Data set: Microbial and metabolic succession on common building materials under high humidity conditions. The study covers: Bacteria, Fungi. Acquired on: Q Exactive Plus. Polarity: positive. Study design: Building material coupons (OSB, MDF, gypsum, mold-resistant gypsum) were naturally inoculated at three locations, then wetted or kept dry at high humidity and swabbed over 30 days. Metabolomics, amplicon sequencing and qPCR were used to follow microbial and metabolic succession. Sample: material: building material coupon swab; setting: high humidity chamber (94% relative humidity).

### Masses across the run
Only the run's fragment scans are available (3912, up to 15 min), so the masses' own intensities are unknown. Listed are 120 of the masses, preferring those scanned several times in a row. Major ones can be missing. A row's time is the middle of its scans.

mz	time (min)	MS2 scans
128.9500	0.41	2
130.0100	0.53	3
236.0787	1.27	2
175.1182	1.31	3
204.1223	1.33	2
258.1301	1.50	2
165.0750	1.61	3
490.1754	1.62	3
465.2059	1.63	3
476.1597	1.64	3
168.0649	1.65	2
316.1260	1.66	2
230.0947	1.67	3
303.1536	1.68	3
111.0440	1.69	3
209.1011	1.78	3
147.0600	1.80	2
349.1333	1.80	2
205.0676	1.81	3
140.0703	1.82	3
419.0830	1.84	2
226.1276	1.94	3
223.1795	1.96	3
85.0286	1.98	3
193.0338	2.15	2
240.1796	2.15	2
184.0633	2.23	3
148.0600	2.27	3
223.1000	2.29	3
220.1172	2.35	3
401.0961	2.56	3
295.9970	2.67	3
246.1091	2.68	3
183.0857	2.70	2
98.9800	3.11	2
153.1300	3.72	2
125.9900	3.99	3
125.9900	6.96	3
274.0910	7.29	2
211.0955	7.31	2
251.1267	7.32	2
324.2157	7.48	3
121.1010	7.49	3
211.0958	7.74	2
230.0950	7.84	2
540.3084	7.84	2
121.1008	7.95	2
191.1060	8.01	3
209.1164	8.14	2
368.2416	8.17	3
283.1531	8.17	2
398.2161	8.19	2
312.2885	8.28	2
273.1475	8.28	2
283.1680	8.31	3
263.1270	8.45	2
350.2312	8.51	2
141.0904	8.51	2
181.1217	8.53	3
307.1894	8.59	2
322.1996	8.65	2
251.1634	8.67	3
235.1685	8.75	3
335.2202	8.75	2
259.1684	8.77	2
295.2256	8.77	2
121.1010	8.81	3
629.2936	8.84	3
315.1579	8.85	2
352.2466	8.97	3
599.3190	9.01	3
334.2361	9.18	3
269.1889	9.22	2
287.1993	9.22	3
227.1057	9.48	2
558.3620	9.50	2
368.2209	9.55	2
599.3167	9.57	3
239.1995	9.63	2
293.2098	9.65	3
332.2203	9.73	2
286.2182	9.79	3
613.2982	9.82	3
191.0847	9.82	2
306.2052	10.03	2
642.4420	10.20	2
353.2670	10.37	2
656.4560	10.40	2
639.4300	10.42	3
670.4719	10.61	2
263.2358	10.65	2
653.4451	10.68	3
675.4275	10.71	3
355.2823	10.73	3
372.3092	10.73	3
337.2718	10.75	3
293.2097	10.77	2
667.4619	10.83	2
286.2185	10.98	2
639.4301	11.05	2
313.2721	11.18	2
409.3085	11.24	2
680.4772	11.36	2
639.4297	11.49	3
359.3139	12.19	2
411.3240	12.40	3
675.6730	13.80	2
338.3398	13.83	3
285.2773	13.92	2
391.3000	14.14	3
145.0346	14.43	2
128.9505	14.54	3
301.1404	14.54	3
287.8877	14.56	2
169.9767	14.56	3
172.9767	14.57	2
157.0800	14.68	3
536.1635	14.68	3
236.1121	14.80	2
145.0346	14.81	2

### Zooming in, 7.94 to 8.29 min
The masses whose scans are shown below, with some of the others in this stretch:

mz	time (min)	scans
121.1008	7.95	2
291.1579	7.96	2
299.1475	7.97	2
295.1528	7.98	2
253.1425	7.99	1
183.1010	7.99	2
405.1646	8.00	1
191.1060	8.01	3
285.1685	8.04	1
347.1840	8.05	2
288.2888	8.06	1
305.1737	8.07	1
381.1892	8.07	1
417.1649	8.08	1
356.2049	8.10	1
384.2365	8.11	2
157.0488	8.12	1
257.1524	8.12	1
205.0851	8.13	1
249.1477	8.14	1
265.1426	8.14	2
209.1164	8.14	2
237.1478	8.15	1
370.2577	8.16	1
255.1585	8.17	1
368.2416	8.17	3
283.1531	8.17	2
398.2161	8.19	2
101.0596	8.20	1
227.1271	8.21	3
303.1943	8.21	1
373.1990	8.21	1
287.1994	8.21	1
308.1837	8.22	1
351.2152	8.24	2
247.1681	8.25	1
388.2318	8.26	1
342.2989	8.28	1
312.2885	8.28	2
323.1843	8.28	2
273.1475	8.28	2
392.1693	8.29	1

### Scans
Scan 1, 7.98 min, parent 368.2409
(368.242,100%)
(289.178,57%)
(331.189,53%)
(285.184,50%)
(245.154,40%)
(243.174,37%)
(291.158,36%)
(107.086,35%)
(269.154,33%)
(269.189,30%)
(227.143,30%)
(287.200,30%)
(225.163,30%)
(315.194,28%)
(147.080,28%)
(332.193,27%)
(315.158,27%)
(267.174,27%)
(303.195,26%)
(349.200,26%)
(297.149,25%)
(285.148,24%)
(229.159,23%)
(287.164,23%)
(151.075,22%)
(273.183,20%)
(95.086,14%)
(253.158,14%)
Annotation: The ion is C20H34NO5+.
Peaks:
  95.086 C7H11+
  107.086 C8H11+
  147.080 C10H11O+
  151.075 C9H11O2+
  225.163 C17H21+
  243.174 C17H23O+
  253.158 C18H21O+
  267.174 C19H23O+
  269.154 C18H21O2+
  269.189 C19H25O+
  285.184 C19H25O2+
  287.164 C18H23O3+
  287.200 C19H27O2+
  291.158 C17H23O4+
  303.195 C19H27O3+
  315.194 C20H27O3+ (2 H2O + NH3 lost)
  368.242 C20H34NO5+ precursor

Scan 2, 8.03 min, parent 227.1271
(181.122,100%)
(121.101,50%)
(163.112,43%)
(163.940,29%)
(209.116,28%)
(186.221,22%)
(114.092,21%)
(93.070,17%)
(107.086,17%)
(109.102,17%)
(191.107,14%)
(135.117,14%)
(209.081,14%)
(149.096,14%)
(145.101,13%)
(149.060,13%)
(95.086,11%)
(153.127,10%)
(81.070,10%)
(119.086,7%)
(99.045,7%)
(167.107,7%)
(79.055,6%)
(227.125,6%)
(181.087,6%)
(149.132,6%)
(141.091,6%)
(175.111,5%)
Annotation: C12H19O4+; most likely C12H18O4 as [M+H]+. No structure assigned.
Peaks:
  79.055 C6H7+
  81.070 C6H9+
  93.070 C7H9+
  95.086 C7H11+
  99.045 C5H7O2+
  107.086 C8H11+
  109.102 C8H13+
  119.086 C9H11+
  121.101 C9H13+
  135.117 C10H15+ (C2H4O4 lost)
  141.091 C8H13O2+ (C4H6O2 lost)
  145.101 C11H13+
  149.060 C9H9O2+
  149.096 C10H13O+ (C2H6O3 lost)
  149.132 C11H17+ (CH2O4 lost)
  153.127 C10H17O+ (C2H2O3 lost)
  163.112 C11H15O+ (CH2O2 + H2O lost)
  167.107 C10H15O2+ (C2H4O2 lost)
  181.087 C10H13O3+ (C2H6O lost)
  181.122 C11H17O2+ (CH2O2 lost)
  191.107 C12H15O2+ (2 H2O lost)
  227.125 C12H19O4+ precursor

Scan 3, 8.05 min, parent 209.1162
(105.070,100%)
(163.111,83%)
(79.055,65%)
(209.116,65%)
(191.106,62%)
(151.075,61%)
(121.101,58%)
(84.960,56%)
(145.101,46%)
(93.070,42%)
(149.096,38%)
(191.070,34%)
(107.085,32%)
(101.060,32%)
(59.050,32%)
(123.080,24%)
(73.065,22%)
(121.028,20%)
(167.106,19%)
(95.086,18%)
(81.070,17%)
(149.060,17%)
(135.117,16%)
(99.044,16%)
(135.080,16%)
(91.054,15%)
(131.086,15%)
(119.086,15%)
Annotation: The ion is C12H17O3+.
Peaks:
  59.050 C3H7O+
  73.065 C4H9O+
  79.055 C6H7+
  81.070 C6H9+
  91.054 C7H7+
  93.070 C7H9+
  95.086 C7H11+
  99.044 C5H7O2+
  101.060 C5H9O2+
  105.070 C8H9+
  107.085 C8H11+
  119.086 C9H11+ (C3H6O3 lost)
  121.028 C7H5O2+ (C5H12O lost)
  121.101 C9H13+ (C3H4O3 lost)
  123.080 C8H11O+ (C4H6O2 lost)
  131.086 C10H11+ (C2H6O3 lost)
  135.080 C9H11O+ (C3H6O2 lost)
  135.117 C10H15+ (C2H2O3 lost)
  145.101 C11H13+ (CH2O2 + H2O lost)
  149.060 C9H9O2+ (C3H8O lost)
  149.096 C10H13O+ (C2H4O2 lost)
  151.075 C9H11O2+ (C3H6O lost)
  163.111 C11H15O+ (CH2O2 lost)
  167.106 C10H15O2+ (C2H2O lost)
  191.106 C12H15O2+ (H2O lost)
  209.116 C12H17O3+ precursor

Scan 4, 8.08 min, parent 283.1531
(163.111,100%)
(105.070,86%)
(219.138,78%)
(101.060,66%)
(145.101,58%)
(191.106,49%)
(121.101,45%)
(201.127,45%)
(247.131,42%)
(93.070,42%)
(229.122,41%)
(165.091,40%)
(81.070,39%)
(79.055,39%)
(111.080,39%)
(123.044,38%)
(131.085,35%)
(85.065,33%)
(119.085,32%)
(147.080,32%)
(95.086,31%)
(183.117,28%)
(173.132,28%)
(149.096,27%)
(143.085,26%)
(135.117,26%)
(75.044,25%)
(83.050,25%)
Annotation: C15H23O5+; most likely C15H22O5 as [M+H]+. No structure assigned.
Candidates for C15H22O5 [M+H]+, with the chance of each:
  artemisinin, CC1CCC2C(C)C(=O)OC3OC4(C)CCC1C32OO4: 11%
  something else: 89%
Peaks:
  75.044 C3H7O2+
  79.055 C6H7+
  81.070 C6H9+
  83.050 C5H7O+
  85.065 C5H9O+
  93.070 C7H9+
  95.086 C7H11+
  101.060 C5H9O2+
  105.070 C8H9+
  111.080 C7H11O+
  119.085 C9H11+
  121.101 C9H13+
  123.044 C7H7O2+
  131.085 C10H11+
  135.117 C10H15+
  143.085 C11H11+
  145.101 C11H13+
  147.080 C10H11O+
  149.096 C10H13O+
  163.111 C11H15O+
  165.091 C10H13O2+
  173.132 C13H17+
  183.117 C14H15+
  191.106 C12H15O2+ (C3H8O3 lost)
  201.127 C14H17O+
  219.138 C14H19O2+ (CH2O2 + H2O lost)
  229.122 C15H17O2+ (3 H2O lost)

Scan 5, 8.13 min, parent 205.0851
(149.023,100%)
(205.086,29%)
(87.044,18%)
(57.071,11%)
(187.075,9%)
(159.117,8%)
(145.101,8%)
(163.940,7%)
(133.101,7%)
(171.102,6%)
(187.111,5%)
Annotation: The ion is C12H13O3+.
Peaks:
  57.071 C4H9+
  87.044 C4H7O2+
  133.101 C10H13+ (C2O3 lost)
  149.023 C8H5O3+ (C4H8 lost)
  187.075 C12H11O2+ (H2O lost)
  205.086 C12H13O3+ precursor

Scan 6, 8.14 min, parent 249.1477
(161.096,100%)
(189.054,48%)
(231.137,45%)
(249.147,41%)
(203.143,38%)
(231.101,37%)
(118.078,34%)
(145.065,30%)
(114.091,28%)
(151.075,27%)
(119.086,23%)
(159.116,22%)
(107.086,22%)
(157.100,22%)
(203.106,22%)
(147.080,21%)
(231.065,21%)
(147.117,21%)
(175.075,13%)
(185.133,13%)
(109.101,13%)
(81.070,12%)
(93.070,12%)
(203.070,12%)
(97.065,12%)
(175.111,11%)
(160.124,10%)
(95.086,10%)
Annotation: The ion is C15H21O3+.
Peaks:
  81.070 C6H9+
  93.070 C7H9+
  95.086 C7H11+
  97.065 C6H9O+
  107.086 C8H11+
  109.101 C8H13+
  118.078 C9H10+•
  119.086 C9H11+
  145.065 C10H9O+
  147.080 C10H11O+
  147.117 C11H15+
  151.075 C9H11O2+ (C6H10O lost)
  157.100 C12H13+ (C3H8O3 lost)
  159.116 C12H15+ (C3H6O3 lost)
  160.124 C12H16+•
  161.096 C11H13O+ (C4H8O2 lost)
  175.075 C11H11O2+ (C4H10O lost)
  175.111 C12H15O+ (C3H6O2 lost)
  185.133 C14H17+ (CH2O2 + H2O lost)
  203.106 C13H15O2+ (C2H6O lost)
  203.143 C14H19O+ (CH2O2 lost)
  249.147 C15H21O3+ precursor

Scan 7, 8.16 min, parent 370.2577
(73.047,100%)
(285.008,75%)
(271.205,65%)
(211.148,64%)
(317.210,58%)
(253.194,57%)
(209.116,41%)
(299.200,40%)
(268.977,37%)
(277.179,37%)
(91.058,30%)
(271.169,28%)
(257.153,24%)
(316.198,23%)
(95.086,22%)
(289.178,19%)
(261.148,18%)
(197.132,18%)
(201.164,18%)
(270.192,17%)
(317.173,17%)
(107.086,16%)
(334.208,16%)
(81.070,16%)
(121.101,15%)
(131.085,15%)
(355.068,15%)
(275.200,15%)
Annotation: C20H36NO5+; most likely C20H32O5 as [M+NH4]+. No structure assigned.
Peaks:
  81.070 C6H9+
  95.086 C7H11+
  107.086 C8H11+
  121.101 C9H13+
  131.085 C10H11+
  197.132 C15H17+
  201.164 C15H21+
  209.116 C12H17O3+
  253.194 C19H25+
  257.153 C17H21O2+
  271.169 C18H23O2+
  271.205 C19H27O+
  275.200 C18H27O2+
  277.179 C17H25O3+
  299.200 C20H27O2+
  317.210 C20H29O3+ (2 H2O + NH3 lost)

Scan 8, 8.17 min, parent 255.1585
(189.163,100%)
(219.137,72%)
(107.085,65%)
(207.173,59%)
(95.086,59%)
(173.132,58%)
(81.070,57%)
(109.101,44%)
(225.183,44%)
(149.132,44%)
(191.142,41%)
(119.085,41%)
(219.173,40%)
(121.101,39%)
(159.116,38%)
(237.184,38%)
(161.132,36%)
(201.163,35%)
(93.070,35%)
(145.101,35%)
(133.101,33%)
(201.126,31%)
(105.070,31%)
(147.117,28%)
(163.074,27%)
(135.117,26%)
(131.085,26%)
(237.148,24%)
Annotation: The ion is C14H23O4+.
Peaks:
  81.070 C6H9+
  93.070 C7H9+
  95.086 C7H11+
  105.070 C8H9+
  107.085 C8H11+
  109.101 C8H13+
  119.085 C9H11+
  121.101 C9H13+
  131.085 C10H11+
  133.101 C10H13+
  135.117 C10H15+
  145.101 C11H13+
  147.117 C11H15+
  149.132 C11H17+
  159.116 C12H15+
  161.132 C12H17+ (C2H6O4 lost)
  173.132 C13H17+
  219.137 C14H19O2+ (2 H2O lost)
  237.148 C14H21O3+ (H2O lost)

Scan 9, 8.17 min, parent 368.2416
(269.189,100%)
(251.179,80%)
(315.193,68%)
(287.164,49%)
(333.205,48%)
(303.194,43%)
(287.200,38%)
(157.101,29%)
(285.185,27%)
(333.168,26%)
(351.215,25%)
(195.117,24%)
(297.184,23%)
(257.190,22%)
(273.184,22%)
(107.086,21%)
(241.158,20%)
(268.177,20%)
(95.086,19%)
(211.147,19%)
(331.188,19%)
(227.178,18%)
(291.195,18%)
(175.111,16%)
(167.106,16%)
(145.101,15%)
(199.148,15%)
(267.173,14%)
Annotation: C20H34NO5+; most likely C20H30O5 as [M+NH4]+. No structure assigned.
Peaks:
  95.086 C7H11+
  107.086 C8H11+
  145.101 C11H13+
  157.101 C12H13+
  167.106 C10H15O2+
  175.111 C12H15O+
  195.117 C15H15+
  199.148 C15H19+
  241.158 C17H21O+
  251.179 C19H23+
  257.190 C18H25O+
  267.173 C19H23O+
  269.189 C19H25O+
  273.184 C18H25O2+
  285.185 C19H25O2+
  287.164 C18H23O3+
  287.200 C19H27O2+
  291.195 C18H27O3+ (C2H7NO2 lost)
  297.184 C20H25O2+
  303.194 C19H27O3+
  333.205 C20H29O4+ (H2O + NH3 lost)

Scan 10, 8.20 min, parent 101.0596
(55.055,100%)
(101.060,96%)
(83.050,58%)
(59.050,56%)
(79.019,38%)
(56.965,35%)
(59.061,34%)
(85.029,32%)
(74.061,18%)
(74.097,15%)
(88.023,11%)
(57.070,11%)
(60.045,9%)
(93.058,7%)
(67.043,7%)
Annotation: C5H9O2+; most likely C5H8O2 as [M+H]+. No structure assigned.
Candidates for C5H8O2 [M+H]+, with the chance of each:
  Acetylacetone, CC(=O)CC(C)=O: 19%
  4-Oxopentanal, CC(=O)CCC=O: 10%
  Glutaraldehyde, O=CCCCC=O: 9%
  something else: 62%
Peaks:
  55.055 C4H7+ (CH2O2 lost)
  57.070 C4H9+ (CO2 lost)
  59.050 C3H7O+ (C2H2O lost)
  83.050 C5H7O+ (H2O lost)
  85.029 C4H5O2+ (CH4 lost)
  101.060 C5H9O2+ precursor

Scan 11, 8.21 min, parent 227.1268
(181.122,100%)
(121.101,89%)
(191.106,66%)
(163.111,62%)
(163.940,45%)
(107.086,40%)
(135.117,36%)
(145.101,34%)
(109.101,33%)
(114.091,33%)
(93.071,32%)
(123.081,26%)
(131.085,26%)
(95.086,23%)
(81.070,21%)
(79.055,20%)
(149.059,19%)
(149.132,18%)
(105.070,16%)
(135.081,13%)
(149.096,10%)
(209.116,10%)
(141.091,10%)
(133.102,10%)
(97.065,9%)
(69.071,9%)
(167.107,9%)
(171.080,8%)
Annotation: C12H19O4+; most likely C12H18O4 as [M+H]+. No structure assigned.
Peaks:
  69.071 C5H9+
  79.055 C6H7+
  81.070 C6H9+
  93.071 C7H9+
  95.086 C7H11+
  97.065 C6H9O+
  105.070 C8H9+
  107.086 C8H11+
  109.101 C8H13+
  121.101 C9H13+
  123.081 C8H11O+
  131.085 C10H11+
  133.102 C10H13+ (C2H6O4 lost)
  135.081 C9H11O+ (C3H8O3 lost)
  135.117 C10H15+ (C2H4O4 lost)
  141.091 C8H13O2+ (C4H6O2 lost)
  145.101 C11H13+
  149.059 C9H9O2+
  149.096 C10H13O+ (C2H6O3 lost)
  149.132 C11H17+ (CH2O4 lost)
  163.111 C11H15O+ (CH2O2 + H2O lost)
  167.107 C10H15O2+ (C2H4O2 lost)
  181.122 C11H17O2+ (CH2O2 lost)
  191.106 C12H15O2+ (2 H2O lost)
  209.116 C12H17O3+ (H2O lost)

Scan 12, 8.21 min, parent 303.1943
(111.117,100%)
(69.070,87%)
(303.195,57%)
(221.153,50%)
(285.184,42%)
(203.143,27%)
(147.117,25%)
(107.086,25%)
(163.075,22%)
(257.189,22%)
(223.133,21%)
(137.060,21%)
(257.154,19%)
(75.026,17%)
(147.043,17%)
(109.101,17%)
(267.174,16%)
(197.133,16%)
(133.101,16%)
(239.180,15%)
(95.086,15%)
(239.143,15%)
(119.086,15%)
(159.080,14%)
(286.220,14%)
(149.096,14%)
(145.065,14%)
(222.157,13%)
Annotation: The ion is C19H27O3+.
Peaks:
  69.070 C5H9+
  95.086 C7H11+
  107.086 C8H11+
  109.101 C8H13+
  111.117 C8H15+
  119.086 C9H11+
  133.101 C10H13+
  137.060 C8H9O2+
  145.065 C10H9O+
  147.043 C9H7O2+
  147.117 C11H15+
  149.096 C10H13O+
  159.080 C11H11O+
  163.075 C10H11O2+
  197.133 C15H17+
  203.143 C14H19O+
  221.153 C14H21O2+ (C5H6O lost)
  223.133 C13H19O3+ (C6H8 lost)
  239.143 C17H19O+
  239.180 C18H23+ (CH2O2 + H2O lost)
  257.154 C17H21O2+ (C2H6O lost)
  257.189 C18H25O+ (CH2O2 lost)
  267.174 C19H23O+ (2 H2O lost)
  285.184 C19H25O2+ (H2O lost)
  303.195 C19H27O3+ precursor

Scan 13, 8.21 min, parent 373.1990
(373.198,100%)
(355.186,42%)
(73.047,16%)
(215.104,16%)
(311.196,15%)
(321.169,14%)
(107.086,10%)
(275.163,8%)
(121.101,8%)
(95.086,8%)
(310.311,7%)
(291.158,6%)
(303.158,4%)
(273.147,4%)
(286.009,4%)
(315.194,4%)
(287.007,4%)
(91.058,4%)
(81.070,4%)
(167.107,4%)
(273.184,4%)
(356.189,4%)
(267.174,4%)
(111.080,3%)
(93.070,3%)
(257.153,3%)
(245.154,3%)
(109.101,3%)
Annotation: Low-mass fragments fit 167.107 C10H15O2+, 121.101 C9H13+, 111.080 C7H11O+, 109.101 C8H13+, 107.086 C8H11+, 95.086 C7H11+, 93.070 C7H9+, 81.070 C6H9+. No confident formula. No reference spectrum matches.

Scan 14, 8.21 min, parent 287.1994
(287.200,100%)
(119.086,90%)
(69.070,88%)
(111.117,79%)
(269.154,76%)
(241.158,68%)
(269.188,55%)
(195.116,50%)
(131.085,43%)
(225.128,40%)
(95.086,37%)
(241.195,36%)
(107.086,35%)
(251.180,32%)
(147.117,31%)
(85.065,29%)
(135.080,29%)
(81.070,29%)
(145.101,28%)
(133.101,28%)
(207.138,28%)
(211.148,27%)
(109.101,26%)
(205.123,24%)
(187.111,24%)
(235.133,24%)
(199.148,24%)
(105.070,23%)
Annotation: The ion is C19H27O2+.
Peaks:
  69.070 C5H9+
  81.070 C6H9+
  85.065 C5H9O+
  95.086 C7H11+
  105.070 C8H9+
  107.086 C8H11+
  109.101 C8H13+
  111.117 C8H15+
  119.086 C9H11+
  131.085 C10H11+
  133.101 C10H13+
  135.080 C9H11O+
  145.101 C11H13+
  147.117 C11H15+
  187.111 C13H15O+
  199.148 C15H19+ (C4H8O2 lost)
  205.123 C13H17O2+ (C6H10 lost)
  207.138 C13H19O2+ (C6H8 lost)
  211.148 C16H19+ (C3H8O2 lost)
  225.128 C16H17O+
  241.158 C17H21O+ (C2H6O lost)
  241.195 C18H25+ (CH2O2 lost)
  251.180 C19H23+ (2 H2O lost)
  287.200 C19H27O2+ precursor

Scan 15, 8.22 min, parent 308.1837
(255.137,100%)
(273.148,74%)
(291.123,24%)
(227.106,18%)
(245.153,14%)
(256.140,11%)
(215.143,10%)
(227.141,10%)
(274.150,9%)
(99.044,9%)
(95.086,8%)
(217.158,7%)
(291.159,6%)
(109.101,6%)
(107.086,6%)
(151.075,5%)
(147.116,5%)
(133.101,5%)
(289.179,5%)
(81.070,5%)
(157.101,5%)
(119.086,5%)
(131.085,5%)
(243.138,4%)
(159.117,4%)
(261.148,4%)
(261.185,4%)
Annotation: C17H26NO4+; most likely C17H22O4 as [M+NH4]+. No structure assigned.
Peaks:
  81.070 C6H9+
  95.086 C7H11+
  99.044 C5H7O2+
  107.086 C8H11+
  109.101 C8H13+
  119.086 C9H11+
  131.085 C10H11+
  133.101 C10H13+
  147.116 C11H15+
  151.075 C9H11O2+
  157.101 C12H13+
  159.117 C12H15+
  215.143 C15H19O+ (C2H7NO3 lost)
  217.158 C15H21O+ (C2H5NO3 lost)
  227.106 C15H15O2+
  243.138 C16H19O2+
  245.153 C16H21O2+ (CH5NO2 lost)
  255.137 C17H19O2+ (2 H2O + NH3 lost)
  261.148 C16H21O3+ (CH5NO lost)
  273.148 C17H21O3+ (H2O + NH3 lost)
  291.159 C17H23O4+ (NH3 lost)

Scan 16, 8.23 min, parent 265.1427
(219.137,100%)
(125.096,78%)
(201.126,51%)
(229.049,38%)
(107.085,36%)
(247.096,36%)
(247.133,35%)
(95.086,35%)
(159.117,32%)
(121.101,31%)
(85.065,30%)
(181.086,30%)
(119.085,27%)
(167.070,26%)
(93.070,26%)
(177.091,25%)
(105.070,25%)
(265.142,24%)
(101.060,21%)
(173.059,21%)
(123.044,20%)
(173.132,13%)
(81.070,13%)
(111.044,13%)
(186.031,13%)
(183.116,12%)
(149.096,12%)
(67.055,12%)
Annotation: Elutes with scan 4, and the two masses fit one molecule, C15H22O5, as [M+H]+ there and [M+H-H2O]+ here. So this ion is probably C15H21O4+.
Peaks:
  67.055 C5H7+
  81.070 C6H9+
  85.065 C5H9O+
  93.070 C7H9+
  95.086 C7H11+
  101.060 C5H9O2+
  105.070 C8H9+
  107.085 C8H11+
  111.044 C6H7O2+
  119.085 C9H11+
  121.101 C9H13+
  123.044 C7H7O2+
  125.096 C8H13O+
  149.096 C10H13O+
  159.117 C12H15+
  167.070 C9H11O3+ (C6H10O lost)
  173.132 C13H17+ (C2H4O4 lost)
  177.091 C11H13O2+ (C4H8O2 lost)
  181.086 C10H13O3+ (C5H8O lost)
  183.116 C14H15+
  201.126 C14H17O+ (CH2O2 + H2O lost)
  219.137 C14H19O2+ (CH2O2 lost)
  247.133 C15H19O3+ (H2O lost)
  265.142 C15H21O4+ precursor

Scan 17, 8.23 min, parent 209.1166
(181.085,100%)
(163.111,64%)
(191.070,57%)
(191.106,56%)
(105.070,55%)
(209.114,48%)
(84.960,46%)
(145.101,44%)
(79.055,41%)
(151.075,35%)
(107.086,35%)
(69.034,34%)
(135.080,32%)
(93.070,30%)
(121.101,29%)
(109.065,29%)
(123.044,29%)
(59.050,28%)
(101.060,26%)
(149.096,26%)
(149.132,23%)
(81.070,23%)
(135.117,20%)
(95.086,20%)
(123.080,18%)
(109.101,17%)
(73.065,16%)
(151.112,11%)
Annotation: The ion is C12H17O3+.
Peaks:
  59.050 C3H7O+
  69.034 C4H5O+
  73.065 C4H9O+
  79.055 C6H7+
  81.070 C6H9+
  93.070 C7H9+
  95.086 C7H11+
  101.060 C5H9O2+
  105.070 C8H9+
  107.086 C8H11+
  109.065 C7H9O+
  109.101 C8H13+
  121.101 C9H13+ (C3H4O3 lost)
  123.044 C7H7O2+ (C5H10O lost)
  123.080 C8H11O+ (C4H6O2 lost)
  135.080 C9H11O+ (C3H6O2 lost)
  135.117 C10H15+ (C2H2O3 lost)
  145.101 C11H13+ (CH2O2 + H2O lost)
  149.096 C10H13O+ (C2H4O2 lost)
  151.075 C9H11O2+ (C3H6O lost)
  151.112 C10H15O+ (C2H2O2 lost)
  163.111 C11H15O+ (CH2O2 lost)
  181.085 C10H13O3+ (C2H4 lost)
  191.106 C12H15O2+ (H2O lost)

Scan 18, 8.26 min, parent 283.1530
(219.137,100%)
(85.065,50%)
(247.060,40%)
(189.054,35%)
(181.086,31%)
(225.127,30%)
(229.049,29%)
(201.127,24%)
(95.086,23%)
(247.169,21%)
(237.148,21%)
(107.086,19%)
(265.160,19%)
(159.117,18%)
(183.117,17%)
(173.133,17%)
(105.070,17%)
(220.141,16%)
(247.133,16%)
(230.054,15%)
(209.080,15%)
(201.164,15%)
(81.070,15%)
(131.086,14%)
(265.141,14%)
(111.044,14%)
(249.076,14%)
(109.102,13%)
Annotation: C15H23O5+; most likely C15H22O5 as [M+H]+. No structure assigned.
Candidates for C15H22O5 [M+H]+, with the chance of each:
  artemisinin, CC1CCC2C(C)C(=O)OC3OC4(C)CCC1C32OO4: 14%
  CC1CCC2C(C)C(=O)OC3OC4CC1C32OC4(C)O: 5%
  something else: 81%
Peaks:
  81.070 C6H9+
  85.065 C5H9O+
  95.086 C7H11+
  105.070 C8H9+
  107.086 C8H11+
  109.102 C8H13+
  111.044 C6H7O2+
  131.086 C10H11+
  159.117 C12H15+
  173.133 C13H17+
  181.086 C10H13O3+
  183.117 C14H15+
  201.127 C14H17O+
  209.080 C11H13O4+ (C4H10O lost)
  219.137 C14H19O2+ (CH2O2 + H2O lost)
  237.148 C14H21O3+ (CH2O2 lost)
  247.133 C15H19O3+ (2 H2O lost)

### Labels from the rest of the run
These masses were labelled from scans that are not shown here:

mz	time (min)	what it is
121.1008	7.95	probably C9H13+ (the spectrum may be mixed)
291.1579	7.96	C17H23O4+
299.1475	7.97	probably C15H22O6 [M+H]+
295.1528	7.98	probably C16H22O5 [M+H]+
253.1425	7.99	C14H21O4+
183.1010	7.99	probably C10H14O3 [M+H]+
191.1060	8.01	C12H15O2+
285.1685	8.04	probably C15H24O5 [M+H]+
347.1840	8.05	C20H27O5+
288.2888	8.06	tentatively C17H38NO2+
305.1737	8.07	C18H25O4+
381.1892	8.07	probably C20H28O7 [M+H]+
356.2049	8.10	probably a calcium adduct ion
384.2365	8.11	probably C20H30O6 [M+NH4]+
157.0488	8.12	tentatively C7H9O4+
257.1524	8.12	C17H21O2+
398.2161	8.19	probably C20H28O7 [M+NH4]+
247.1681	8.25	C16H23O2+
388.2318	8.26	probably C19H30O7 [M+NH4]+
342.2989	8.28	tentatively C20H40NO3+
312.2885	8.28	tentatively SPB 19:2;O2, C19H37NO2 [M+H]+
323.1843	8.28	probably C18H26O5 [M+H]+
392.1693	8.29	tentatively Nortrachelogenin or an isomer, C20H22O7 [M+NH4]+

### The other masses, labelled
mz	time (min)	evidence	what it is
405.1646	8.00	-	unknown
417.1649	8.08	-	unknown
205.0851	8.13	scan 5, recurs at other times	C12H13O3+ (perhaps background, or a peak's tail)
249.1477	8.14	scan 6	C15H21O3+
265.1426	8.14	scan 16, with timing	probably [M+H-H2O]+ of the molecule that gives 283.1531 (C15H22O5)
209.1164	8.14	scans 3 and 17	C12H17O3+
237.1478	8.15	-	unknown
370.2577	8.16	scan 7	probably C20H32O5 [M+NH4]+
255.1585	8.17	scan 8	C14H23O4+
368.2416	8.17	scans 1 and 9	probably C20H30O5 [M+NH4]+
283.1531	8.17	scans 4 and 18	probably C15H22O5 [M+H]+
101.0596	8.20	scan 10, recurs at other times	probably C5H8O2 [M+H]+ (perhaps background, or a peak's tail)
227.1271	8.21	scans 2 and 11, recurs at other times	probably C12H18O4 [M+H]+ (perhaps background, or a peak's tail)
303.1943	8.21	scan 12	C19H27O3+
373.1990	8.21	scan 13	unknown
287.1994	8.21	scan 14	C19H27O2+
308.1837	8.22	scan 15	probably C17H22O4 [M+NH4]+
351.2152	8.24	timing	probably [M+H]+ of the molecule that gives 368.2416 (C20H30O5)
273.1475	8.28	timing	probably [M+H-H2O]+ of the molecule that gives 308.1837 (C17H22O4)

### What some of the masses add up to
- At 8.17 min, 2 masses probably come from one molecule, C20H30O5: 368.2416 [M+NH4]+ and 351.2152 [M+H]+.
- At 8.17 min, 2 masses probably come from one molecule, C15H22O5: 283.1531 [M+H]+ and 265.1426 [M+H-H2O]+.
- At 8.22 min, 2 masses probably come from one molecule, C17H22O4: 308.1837 [M+NH4]+ and 273.1475 [M+H-H2O]+.